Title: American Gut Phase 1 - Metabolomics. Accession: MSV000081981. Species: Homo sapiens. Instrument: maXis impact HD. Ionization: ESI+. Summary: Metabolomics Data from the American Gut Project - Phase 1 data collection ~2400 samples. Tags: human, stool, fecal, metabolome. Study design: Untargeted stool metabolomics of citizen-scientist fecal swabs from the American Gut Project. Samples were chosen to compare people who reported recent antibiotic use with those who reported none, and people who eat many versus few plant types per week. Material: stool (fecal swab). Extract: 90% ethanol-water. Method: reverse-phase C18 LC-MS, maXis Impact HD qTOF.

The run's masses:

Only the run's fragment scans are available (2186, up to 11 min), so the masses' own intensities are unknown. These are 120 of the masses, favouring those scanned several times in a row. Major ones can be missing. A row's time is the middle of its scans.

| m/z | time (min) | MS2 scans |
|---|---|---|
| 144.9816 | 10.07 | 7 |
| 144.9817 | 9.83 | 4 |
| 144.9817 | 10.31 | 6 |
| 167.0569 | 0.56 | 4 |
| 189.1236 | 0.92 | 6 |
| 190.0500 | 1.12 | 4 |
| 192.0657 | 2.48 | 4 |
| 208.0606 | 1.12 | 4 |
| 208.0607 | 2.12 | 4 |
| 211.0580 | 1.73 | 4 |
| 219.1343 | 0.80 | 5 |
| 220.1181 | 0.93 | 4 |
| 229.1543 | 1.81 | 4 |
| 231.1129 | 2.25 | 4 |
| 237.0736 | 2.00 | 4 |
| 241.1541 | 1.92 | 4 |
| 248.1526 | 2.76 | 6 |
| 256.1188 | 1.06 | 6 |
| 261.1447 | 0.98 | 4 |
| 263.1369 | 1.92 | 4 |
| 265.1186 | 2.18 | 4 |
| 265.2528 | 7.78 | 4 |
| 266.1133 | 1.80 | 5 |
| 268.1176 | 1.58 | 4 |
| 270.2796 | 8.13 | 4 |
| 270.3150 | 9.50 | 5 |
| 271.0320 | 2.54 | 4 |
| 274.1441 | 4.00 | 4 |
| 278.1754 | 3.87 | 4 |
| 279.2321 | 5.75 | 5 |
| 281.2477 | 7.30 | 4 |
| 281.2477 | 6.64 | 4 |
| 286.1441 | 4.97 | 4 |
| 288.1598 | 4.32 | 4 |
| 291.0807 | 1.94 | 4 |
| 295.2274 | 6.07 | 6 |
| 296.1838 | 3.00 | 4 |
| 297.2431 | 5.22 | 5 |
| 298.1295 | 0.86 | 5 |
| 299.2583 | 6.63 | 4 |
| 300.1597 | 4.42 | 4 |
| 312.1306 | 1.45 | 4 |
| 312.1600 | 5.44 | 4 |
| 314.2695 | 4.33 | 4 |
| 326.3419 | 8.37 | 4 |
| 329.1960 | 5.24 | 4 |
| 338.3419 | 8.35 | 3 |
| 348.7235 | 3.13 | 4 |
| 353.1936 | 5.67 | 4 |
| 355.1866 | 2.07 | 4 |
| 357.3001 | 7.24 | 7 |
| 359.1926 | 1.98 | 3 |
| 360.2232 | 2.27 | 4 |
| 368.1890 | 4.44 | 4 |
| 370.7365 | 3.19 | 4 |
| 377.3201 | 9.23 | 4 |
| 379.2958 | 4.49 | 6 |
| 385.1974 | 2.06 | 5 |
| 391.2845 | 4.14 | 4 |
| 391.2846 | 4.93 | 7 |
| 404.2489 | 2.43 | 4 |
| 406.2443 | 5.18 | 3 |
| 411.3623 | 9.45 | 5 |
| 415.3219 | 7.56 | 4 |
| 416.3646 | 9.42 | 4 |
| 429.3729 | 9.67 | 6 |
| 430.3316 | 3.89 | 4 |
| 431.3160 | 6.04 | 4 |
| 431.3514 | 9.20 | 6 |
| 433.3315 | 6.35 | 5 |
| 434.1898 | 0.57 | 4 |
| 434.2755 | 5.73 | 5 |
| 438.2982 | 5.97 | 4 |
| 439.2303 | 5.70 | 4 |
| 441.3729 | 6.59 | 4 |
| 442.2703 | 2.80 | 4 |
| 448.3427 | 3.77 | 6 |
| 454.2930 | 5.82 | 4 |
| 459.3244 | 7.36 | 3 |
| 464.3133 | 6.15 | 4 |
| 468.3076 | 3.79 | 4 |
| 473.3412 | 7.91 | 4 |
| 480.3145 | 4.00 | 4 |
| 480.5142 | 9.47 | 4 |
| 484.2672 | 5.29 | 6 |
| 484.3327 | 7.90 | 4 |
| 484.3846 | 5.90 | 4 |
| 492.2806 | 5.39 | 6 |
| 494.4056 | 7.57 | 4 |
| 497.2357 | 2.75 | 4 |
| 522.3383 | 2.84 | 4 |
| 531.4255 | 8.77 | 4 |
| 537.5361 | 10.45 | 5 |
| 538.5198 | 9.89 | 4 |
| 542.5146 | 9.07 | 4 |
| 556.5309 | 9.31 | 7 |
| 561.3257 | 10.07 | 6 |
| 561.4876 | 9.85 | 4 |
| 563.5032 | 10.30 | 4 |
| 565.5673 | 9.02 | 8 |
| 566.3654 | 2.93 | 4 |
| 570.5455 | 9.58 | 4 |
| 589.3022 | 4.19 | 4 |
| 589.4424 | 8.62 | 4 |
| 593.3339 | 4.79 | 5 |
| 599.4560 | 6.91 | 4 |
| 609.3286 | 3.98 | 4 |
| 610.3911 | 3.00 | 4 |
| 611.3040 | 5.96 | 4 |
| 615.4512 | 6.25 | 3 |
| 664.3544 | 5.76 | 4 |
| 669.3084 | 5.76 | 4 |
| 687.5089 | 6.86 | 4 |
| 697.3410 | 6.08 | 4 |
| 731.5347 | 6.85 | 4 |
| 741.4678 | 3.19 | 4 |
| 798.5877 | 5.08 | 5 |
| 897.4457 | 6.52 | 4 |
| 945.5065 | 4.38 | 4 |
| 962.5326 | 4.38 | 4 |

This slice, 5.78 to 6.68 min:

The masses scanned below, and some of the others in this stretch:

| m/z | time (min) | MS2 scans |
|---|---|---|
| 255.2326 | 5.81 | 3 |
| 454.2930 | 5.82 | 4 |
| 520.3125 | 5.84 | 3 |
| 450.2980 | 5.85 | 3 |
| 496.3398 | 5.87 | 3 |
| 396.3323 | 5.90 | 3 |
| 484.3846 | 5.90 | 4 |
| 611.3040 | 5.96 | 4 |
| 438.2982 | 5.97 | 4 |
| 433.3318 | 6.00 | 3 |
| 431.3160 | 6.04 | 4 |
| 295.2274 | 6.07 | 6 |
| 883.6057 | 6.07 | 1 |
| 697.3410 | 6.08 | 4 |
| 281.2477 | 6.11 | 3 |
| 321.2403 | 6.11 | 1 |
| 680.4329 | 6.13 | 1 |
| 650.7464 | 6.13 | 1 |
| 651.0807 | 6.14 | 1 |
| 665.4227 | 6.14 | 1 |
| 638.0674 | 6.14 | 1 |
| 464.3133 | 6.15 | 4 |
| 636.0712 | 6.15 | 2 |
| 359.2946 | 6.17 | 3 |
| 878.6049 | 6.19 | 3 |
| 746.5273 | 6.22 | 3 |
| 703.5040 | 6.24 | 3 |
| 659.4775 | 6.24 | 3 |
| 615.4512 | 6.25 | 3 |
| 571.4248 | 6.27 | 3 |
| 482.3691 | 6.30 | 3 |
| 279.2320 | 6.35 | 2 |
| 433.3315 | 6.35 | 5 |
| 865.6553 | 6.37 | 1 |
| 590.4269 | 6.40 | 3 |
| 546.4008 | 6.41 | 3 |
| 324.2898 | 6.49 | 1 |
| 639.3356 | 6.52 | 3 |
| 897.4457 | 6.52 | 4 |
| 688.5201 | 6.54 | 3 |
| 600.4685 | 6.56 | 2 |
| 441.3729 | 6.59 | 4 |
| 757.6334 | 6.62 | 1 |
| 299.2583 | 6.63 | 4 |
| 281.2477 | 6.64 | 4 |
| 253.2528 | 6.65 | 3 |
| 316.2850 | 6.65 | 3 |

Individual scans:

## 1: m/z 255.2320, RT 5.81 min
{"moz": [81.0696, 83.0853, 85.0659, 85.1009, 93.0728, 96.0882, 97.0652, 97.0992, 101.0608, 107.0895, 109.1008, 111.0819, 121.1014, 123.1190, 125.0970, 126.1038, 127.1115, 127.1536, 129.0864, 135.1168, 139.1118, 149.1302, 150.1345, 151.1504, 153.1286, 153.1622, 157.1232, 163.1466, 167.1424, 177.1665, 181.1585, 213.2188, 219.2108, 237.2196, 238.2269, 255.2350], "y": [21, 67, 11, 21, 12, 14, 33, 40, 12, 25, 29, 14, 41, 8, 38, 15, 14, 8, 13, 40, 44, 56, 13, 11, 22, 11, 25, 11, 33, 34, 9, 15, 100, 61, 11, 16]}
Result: Composition C16H31O2+; not identified further. (p = 1.00).
Annotated peaks: 81.0696 = C6H9+ (C10H22O2 lost); 83.0853 = C6H11+ (C10H20O2 lost); 85.1009 = C6H13+ (C10H18O2 lost); 97.0652 = C6H9O+ (C10H22O lost); 109.1008 = C8H13+ (C8H18O2 lost); 121.1014 = C9H13+; 125.0970 = C8H13O+ (C8H18O lost); 127.1115 = C8H15O+ (C8H16O lost); 135.1168 = C10H15+; 139.1118 = C9H15O+ (C7H16O lost); 157.1232 = C9H17O2+ (C7H14 lost); 167.1424 = C11H19O+ (C5H12O lost); 181.1585 = C12H21O+ (C4H10O lost); 219.2108 = C16H27+ (2 H2O lost); 255.2350 = precursor

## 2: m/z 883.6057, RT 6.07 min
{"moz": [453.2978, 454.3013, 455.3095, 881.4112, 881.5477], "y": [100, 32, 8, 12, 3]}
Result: Ion C54H84NaO8+, likely [2M+Na]+ of C27H42O4; structure open. (p = 0.91). Class: Steroids and steroid derivatives. This ion alone may not settle the call.
Annotated peaks: 453.2978 = C27H42NaO4+

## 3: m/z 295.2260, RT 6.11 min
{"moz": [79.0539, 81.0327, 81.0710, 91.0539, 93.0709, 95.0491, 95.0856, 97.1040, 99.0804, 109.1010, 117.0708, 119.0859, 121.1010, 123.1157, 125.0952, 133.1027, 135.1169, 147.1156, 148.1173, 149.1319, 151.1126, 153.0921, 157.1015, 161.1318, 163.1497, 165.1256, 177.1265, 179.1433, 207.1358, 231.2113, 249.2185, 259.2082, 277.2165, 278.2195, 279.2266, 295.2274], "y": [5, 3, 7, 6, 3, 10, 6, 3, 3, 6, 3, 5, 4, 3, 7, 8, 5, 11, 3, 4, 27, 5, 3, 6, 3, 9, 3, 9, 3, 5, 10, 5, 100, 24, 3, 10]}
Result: Likely the lipid FA 18:3;O (C18H30O3, [M+H]+). (p = 0.74).
Annotated peaks: 79.0539 = C6H7+; 91.0539 = C7H7+; 95.0491 = C6H7O+; 95.0856 = C7H11+; 109.1010 = C8H13+ (C10H18O3 lost); 119.0859 = C9H11+ (C9H20O3 lost); 125.0952 = C8H13O+ (C10H18O2 lost); 135.1169 = C10H15+ (C8H16O3 lost); 151.1126 = C10H15O+ (C8H16O2 lost); 161.1318 = C12H17+ (C6H14O3 lost); 179.1433 = C12H19O+ (C6H12O2 lost); 231.2113 = C17H27+ (CH2O2 + H2O lost); 277.2165 = C18H29O2+ (H2O lost); 295.2274 = precursor

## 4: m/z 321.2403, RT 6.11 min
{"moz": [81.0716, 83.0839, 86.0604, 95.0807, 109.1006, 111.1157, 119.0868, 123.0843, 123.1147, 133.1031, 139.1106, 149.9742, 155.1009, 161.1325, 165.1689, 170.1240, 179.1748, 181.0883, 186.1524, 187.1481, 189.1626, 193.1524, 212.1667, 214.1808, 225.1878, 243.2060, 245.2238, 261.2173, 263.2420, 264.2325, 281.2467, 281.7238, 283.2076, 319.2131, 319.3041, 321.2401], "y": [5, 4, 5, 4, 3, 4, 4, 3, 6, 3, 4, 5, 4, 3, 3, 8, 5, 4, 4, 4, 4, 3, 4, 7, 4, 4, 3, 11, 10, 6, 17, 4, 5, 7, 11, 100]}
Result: Best ion formula, uncertain: C18H34NaO3+. A better scan would help confirm this.

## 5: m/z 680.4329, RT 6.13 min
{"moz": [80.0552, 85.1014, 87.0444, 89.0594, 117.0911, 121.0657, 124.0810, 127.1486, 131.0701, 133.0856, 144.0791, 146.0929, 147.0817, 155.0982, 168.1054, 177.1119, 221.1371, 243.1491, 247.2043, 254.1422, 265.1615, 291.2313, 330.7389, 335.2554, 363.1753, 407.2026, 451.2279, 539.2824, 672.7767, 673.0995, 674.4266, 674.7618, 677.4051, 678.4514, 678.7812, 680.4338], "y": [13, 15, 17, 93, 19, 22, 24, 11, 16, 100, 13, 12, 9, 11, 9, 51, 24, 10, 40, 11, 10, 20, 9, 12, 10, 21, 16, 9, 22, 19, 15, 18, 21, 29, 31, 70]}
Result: Low-mass fragments fit 146.0929 C5H12N3O2+, 133.0856 C6H13O3+, 131.0701 C6H11O3+, 127.1486 C9H19+, 117.0911 C6H13O2+, 89.0594 C4H9O2+, 87.0444 C4H7O2+, 85.1014 C6H13+.

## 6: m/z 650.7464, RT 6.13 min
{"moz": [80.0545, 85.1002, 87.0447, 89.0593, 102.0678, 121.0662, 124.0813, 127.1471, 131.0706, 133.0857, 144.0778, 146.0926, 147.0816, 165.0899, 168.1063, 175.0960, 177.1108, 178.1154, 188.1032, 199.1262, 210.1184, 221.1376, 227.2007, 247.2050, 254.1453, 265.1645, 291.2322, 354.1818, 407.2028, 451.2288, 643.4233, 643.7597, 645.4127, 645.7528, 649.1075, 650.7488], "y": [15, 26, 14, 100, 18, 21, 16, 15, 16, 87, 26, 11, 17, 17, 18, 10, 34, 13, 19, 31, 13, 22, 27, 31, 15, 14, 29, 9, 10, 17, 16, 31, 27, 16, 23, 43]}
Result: Low-mass fragments fit 146.0926 C5H12N3O2+, 133.0857 C6H13O3+, 131.0706 C6H11O3+, 89.0593 C4H9O2+, 87.0447 C4H7O2+.

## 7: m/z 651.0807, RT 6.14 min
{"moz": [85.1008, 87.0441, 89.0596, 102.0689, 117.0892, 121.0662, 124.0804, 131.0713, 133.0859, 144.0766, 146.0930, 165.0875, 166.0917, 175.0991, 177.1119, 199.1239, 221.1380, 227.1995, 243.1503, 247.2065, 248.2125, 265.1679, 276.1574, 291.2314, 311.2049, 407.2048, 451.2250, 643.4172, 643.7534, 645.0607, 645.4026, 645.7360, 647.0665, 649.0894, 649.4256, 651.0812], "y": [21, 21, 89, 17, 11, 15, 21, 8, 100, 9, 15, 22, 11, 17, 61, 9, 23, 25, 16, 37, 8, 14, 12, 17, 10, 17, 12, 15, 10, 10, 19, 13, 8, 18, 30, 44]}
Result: Low-mass fragments fit 144.0766 C5H10N3O2+, 133.0859 C6H13O3+, 89.0596 C4H9O2+, 87.0441 C4H7O2+, 85.1008 C6H13+.

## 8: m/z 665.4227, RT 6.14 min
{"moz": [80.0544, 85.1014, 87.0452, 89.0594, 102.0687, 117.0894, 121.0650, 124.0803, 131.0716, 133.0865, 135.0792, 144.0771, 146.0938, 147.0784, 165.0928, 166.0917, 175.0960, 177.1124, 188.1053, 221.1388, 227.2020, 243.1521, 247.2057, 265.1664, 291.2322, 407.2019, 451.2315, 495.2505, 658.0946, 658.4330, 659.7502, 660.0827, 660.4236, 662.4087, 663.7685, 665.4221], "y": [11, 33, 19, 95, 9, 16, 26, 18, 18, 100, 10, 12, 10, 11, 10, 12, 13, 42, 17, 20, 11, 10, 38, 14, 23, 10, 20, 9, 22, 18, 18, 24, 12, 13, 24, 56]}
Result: Best ion formula, uncertain: C35H62NaO10+. This ion alone may not settle the call. (p = 0.51).
Annotated peaks: 85.1014 = C6H13+; 121.0650 = C8H9O+; 147.0784 = C8H12NaO+; 175.0960 = C8H15O4+; 247.2057 = C17H27O+; 291.2322 = C19H31O2+; 451.2315 = C22H36NaO8+; 665.4221 = precursor

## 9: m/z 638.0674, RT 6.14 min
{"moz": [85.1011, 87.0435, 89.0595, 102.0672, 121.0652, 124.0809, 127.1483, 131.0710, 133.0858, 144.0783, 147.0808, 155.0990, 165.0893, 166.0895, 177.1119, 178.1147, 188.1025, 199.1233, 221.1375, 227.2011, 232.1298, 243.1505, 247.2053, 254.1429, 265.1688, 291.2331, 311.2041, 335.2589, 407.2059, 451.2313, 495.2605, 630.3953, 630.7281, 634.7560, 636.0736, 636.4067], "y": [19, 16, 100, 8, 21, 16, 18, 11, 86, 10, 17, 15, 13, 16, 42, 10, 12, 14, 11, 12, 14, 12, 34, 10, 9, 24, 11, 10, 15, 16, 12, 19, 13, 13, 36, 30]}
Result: Low-mass fragments fit 133.0858 C6H13O3+, 127.1483 C9H19+, 121.0652 C8H9O+, 89.0595 C4H9O2+, 87.0435 C4H7O2+, 85.1011 C6H13+.

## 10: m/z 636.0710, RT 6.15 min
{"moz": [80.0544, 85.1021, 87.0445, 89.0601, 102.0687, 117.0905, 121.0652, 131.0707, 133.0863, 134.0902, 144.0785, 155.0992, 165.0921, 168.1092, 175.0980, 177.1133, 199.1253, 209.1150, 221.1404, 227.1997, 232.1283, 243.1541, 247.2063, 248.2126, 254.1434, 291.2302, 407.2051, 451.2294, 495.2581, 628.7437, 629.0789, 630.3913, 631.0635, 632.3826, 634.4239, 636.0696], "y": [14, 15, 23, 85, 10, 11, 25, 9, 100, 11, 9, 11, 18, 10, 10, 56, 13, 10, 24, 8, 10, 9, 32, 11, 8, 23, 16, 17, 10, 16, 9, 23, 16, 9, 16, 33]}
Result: Low-mass fragments fit 133.0863 C6H13O3+, 131.0707 C6H11O3+, 121.0652 C8H9O+, 89.0601 C4H9O2+, 87.0445 C4H7O2+.

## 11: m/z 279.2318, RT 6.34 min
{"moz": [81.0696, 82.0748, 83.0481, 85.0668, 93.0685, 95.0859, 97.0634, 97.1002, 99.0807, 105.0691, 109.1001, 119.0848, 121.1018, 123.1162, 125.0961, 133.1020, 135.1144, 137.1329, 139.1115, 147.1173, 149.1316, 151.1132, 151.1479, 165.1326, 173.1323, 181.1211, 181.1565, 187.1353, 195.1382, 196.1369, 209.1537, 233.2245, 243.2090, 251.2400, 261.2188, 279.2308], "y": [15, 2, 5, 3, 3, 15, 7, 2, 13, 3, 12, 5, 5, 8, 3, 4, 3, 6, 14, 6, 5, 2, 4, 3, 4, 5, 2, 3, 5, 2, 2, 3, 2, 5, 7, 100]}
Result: Composition C18H31O2+; not identified further. (p = 1.00).
Annotated peaks: 81.0696 = C6H9+ (C12H22O2 lost); 95.0859 = C7H11+ (C11H20O2 lost); 99.0807 = C6H11O+ (C12H20O lost); 105.0691 = C8H9+ (C10H22O2 lost); 119.0848 = C9H11+ (C9H20O2 lost); 121.1018 = C9H13+ (C9H18O2 lost); 123.1162 = C9H15+ (C9H16O2 lost); 125.0961 = C8H13O+ (C10H18O lost); 133.1020 = C10H13+ (C8H18O2 lost); 137.1329 = C10H17+ (C8H14O2 lost); 139.1115 = C9H15O+ (C9H16O lost); 147.1173 = C11H15+ (C7H16O2 lost); 149.1316 = C11H17+ (C7H14O2 lost); 151.1479 = C11H19+ (C7H12O2 lost); 195.1382 = C12H19O2+ (C6H12 lost); 209.1537 = C13H21O2+ (C5H10 lost); 279.2308 = precursor

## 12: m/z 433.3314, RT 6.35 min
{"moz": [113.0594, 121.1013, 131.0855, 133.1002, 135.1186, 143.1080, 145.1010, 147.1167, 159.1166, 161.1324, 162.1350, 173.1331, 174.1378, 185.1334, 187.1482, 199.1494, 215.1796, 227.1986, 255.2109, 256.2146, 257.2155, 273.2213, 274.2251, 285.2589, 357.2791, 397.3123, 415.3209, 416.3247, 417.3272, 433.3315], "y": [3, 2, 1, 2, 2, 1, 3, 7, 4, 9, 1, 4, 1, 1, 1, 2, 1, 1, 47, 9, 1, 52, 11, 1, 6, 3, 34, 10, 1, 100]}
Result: Composition C27H45O4+; not identified further. (p = 1.00).
Annotated peaks: 113.0594 = C6H9O2+; 145.1010 = C11H13+; 147.1167 = C11H15+; 159.1166 = C12H15+; 161.1324 = C12H17+; 173.1331 = C13H17+; 255.2109 = C19H27+ (C8H18O4 lost); 273.2213 = C19H29O+ (C8H16O3 lost); 357.2791 = C24H37O2+ (C3H8O2 lost); 415.3209 = C27H43O3+ (H2O lost); 433.3315 = precursor

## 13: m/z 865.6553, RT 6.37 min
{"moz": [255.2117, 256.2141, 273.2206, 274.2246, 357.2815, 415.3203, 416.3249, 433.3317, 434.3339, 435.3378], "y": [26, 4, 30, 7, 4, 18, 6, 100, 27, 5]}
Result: Composition C54H89O8+; not identified further. (p = 0.92).
Annotated peaks: 255.2117 = C19H27+; 273.2206 = C19H29O+; 415.3203 = C27H43O3+; 433.3317 = C27H45O4+

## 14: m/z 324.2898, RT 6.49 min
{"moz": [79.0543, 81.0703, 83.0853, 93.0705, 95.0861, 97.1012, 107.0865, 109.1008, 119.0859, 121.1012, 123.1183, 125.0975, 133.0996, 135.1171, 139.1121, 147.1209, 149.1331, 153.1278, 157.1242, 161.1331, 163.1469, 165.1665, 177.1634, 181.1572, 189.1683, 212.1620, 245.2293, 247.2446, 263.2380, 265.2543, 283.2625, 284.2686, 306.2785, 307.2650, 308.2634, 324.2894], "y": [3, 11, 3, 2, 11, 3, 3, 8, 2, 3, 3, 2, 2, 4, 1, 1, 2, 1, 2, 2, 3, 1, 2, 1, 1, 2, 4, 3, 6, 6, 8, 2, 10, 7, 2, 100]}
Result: Composition C20H38NO2+; not identified further. (p = 1.00).
Annotated peaks: 79.0543 = C6H7+; 81.0703 = C6H9+; 83.0853 = C6H11+; 93.0705 = C7H9+; 95.0861 = C7H11+; 97.1012 = C7H13+; 107.0865 = C8H11+; 109.1008 = C8H13+; 119.0859 = C9H11+; 121.1012 = C9H13+; 135.1171 = C10H15+ (C10H23NO2 lost); 139.1121 = C9H15O+ (C11H23NO lost); 149.1331 = C11H17+ (C9H21NO2 lost); 153.1278 = C10H17O+ (C10H21NO lost); 161.1331 = C12H17+; 177.1634 = C13H21+ (C7H17NO2 lost); 263.2380 = C18H31O+ (C2H7NO lost); 283.2625 = C18H35O2+ (C2H3N lost); 306.2785 = C20H36NO+ (H2O lost); 324.2894 = precursor

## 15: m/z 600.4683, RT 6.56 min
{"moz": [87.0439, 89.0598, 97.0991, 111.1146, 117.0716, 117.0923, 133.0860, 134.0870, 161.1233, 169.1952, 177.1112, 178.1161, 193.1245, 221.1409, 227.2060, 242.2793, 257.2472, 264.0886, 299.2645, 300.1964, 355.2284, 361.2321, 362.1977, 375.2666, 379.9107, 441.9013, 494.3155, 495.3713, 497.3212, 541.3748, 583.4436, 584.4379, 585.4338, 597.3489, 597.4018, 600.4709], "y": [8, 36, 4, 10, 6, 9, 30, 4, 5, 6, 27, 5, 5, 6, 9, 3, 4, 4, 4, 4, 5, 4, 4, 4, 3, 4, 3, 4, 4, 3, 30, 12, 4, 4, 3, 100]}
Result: Composition C30H66NO10+; not identified further. (p = 0.99). Class: Organooxygen compounds.
Annotated peaks: 87.0439 = C4H7O2+; 89.0598 = C4H9O2+; 133.0860 = C6H13O3+; 169.1952 = C12H25+; 221.1409 = C13H19NO2+•; 257.2472 = C16H33O2+; 300.1964 = C19H26NO2+; 583.4436 = C30H63O10+ (NH3 lost); 584.4379 = C29H62NO10+ (CH4 lost); 600.4709 = precursor

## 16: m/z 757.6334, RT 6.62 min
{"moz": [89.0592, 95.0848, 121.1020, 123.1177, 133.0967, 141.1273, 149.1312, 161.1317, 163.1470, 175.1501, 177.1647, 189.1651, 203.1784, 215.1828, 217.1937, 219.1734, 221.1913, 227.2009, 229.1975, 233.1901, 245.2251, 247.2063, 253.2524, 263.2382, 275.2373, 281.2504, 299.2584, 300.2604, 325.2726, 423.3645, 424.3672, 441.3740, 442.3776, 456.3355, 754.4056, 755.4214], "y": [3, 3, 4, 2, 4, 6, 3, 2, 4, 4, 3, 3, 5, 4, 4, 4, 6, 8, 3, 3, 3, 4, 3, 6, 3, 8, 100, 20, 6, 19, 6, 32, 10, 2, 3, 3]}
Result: Composition C48H85O6+; not identified further. (p = 0.92).
Annotated peaks: 121.1020 = C9H13+; 141.1273 = C9H17O+; 227.2009 = C14H27O2+; 247.2063 = C17H27O+; 299.2584 = C18H35O3+; 441.3740 = C30H49O2+

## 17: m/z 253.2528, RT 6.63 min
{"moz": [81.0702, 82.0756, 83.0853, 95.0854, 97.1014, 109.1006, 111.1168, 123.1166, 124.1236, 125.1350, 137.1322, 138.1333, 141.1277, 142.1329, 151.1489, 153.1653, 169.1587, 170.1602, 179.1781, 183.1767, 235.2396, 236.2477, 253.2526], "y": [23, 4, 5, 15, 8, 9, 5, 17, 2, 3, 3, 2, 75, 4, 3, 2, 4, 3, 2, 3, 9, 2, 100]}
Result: Composition C17H33O+; not identified further. (p = 1.00).
Annotated peaks: 81.0702 = C6H9+ (C11H24O lost); 83.0853 = C6H11+ (C11H22O lost); 95.0854 = C7H11+ (C10H22O lost); 97.1014 = C7H13+ (C10H20O lost); 109.1006 = C8H13+ (C9H20O lost); 111.1168 = C8H15+ (C9H18O lost); 123.1166 = C9H15+ (C8H18O lost); 137.1322 = C10H17+ (C7H16O lost); 141.1277 = C9H17O+ (C8H16 lost); 169.1587 = C11H21O+ (C6H12 lost); 253.2526 = precursor

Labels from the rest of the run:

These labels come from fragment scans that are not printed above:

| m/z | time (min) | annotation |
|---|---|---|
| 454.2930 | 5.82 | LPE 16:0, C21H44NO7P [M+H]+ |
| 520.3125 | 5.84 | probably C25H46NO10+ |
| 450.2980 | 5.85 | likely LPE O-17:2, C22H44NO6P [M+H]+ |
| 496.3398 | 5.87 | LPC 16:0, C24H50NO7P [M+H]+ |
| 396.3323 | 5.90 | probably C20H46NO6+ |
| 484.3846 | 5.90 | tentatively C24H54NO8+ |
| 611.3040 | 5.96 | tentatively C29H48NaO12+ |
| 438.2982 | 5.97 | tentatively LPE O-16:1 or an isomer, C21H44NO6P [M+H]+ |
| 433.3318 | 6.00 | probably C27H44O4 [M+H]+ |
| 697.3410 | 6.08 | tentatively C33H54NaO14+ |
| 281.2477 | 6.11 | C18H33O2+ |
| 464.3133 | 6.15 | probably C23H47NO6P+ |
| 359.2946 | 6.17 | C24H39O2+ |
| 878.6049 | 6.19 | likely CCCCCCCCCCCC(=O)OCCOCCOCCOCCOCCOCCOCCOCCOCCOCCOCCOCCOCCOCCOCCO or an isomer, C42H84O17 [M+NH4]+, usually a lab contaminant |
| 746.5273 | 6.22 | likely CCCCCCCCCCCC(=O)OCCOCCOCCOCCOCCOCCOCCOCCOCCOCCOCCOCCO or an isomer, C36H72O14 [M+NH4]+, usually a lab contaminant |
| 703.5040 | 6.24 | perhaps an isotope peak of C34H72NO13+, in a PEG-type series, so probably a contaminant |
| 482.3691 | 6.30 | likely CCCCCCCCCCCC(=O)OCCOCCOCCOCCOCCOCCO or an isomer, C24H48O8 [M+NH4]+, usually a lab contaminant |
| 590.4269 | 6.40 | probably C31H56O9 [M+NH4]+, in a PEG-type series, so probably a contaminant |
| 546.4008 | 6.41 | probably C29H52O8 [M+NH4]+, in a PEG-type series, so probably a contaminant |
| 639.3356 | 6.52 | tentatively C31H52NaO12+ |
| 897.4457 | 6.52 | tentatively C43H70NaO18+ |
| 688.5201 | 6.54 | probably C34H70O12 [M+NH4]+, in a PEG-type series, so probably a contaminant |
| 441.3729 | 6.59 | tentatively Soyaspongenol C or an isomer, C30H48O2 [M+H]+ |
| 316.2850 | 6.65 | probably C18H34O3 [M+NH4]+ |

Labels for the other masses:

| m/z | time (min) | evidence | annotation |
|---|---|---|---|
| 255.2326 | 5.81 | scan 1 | C16H31O2+ |
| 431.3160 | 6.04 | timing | probably [M+H]+ of the molecule that gives 883.6057 (C27H42O4) |
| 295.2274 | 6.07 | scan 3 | likely FA 18:3;O, C18H30O3 [M+H]+ |
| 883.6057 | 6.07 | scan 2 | probably C27H42O4 [2M+Na]+ |
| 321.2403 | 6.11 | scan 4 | tentatively C18H34NaO3+ |
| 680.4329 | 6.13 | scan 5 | unlabelled |
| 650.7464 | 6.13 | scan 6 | unlabelled |
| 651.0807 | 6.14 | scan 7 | unlabelled |
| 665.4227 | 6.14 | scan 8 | tentatively C35H62NaO10+ |
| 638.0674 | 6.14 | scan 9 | unlabelled |
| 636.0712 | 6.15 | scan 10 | unlabelled |
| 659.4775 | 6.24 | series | likely a PEG-type polymer or detergent, one of a series 44.026 Da apart in neutral mass |
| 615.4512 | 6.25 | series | likely a PEG-type polymer or detergent, one of a series 44.026 Da apart in neutral mass |
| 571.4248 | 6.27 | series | likely a PEG-type polymer or detergent, one of a series 44.026 Da apart in neutral mass |
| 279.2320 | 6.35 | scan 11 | C18H31O2+ |
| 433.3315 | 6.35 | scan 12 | C27H45O4+ |
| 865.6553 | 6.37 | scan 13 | C54H89O8+ |
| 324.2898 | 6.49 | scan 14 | C20H38NO2+ |
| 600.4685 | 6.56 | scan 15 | C30H66NO10+, in a PEG-type series, so probably a contaminant |
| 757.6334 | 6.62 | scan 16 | C48H85O6+ |
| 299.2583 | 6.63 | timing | probably [M+H]+ of the molecule that gives 316.2850 (C18H34O3) |
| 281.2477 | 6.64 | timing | probably [M+H-H2O]+ of the molecule that gives 316.2850 (C18H34O3) |
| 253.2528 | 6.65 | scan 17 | C17H33O+ |

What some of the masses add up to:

- At 6.07 min, 2 masses probably come from one molecule, C27H42O4: 883.6057 [2M+Na]+ and 431.3160 [M+H]+.
- At 6.65 min, 3 masses probably come from one molecule, C18H34O3: 316.2850 [M+NH4]+, 299.2583 [M+H]+ and 281.2477 [M+H-H2O]+.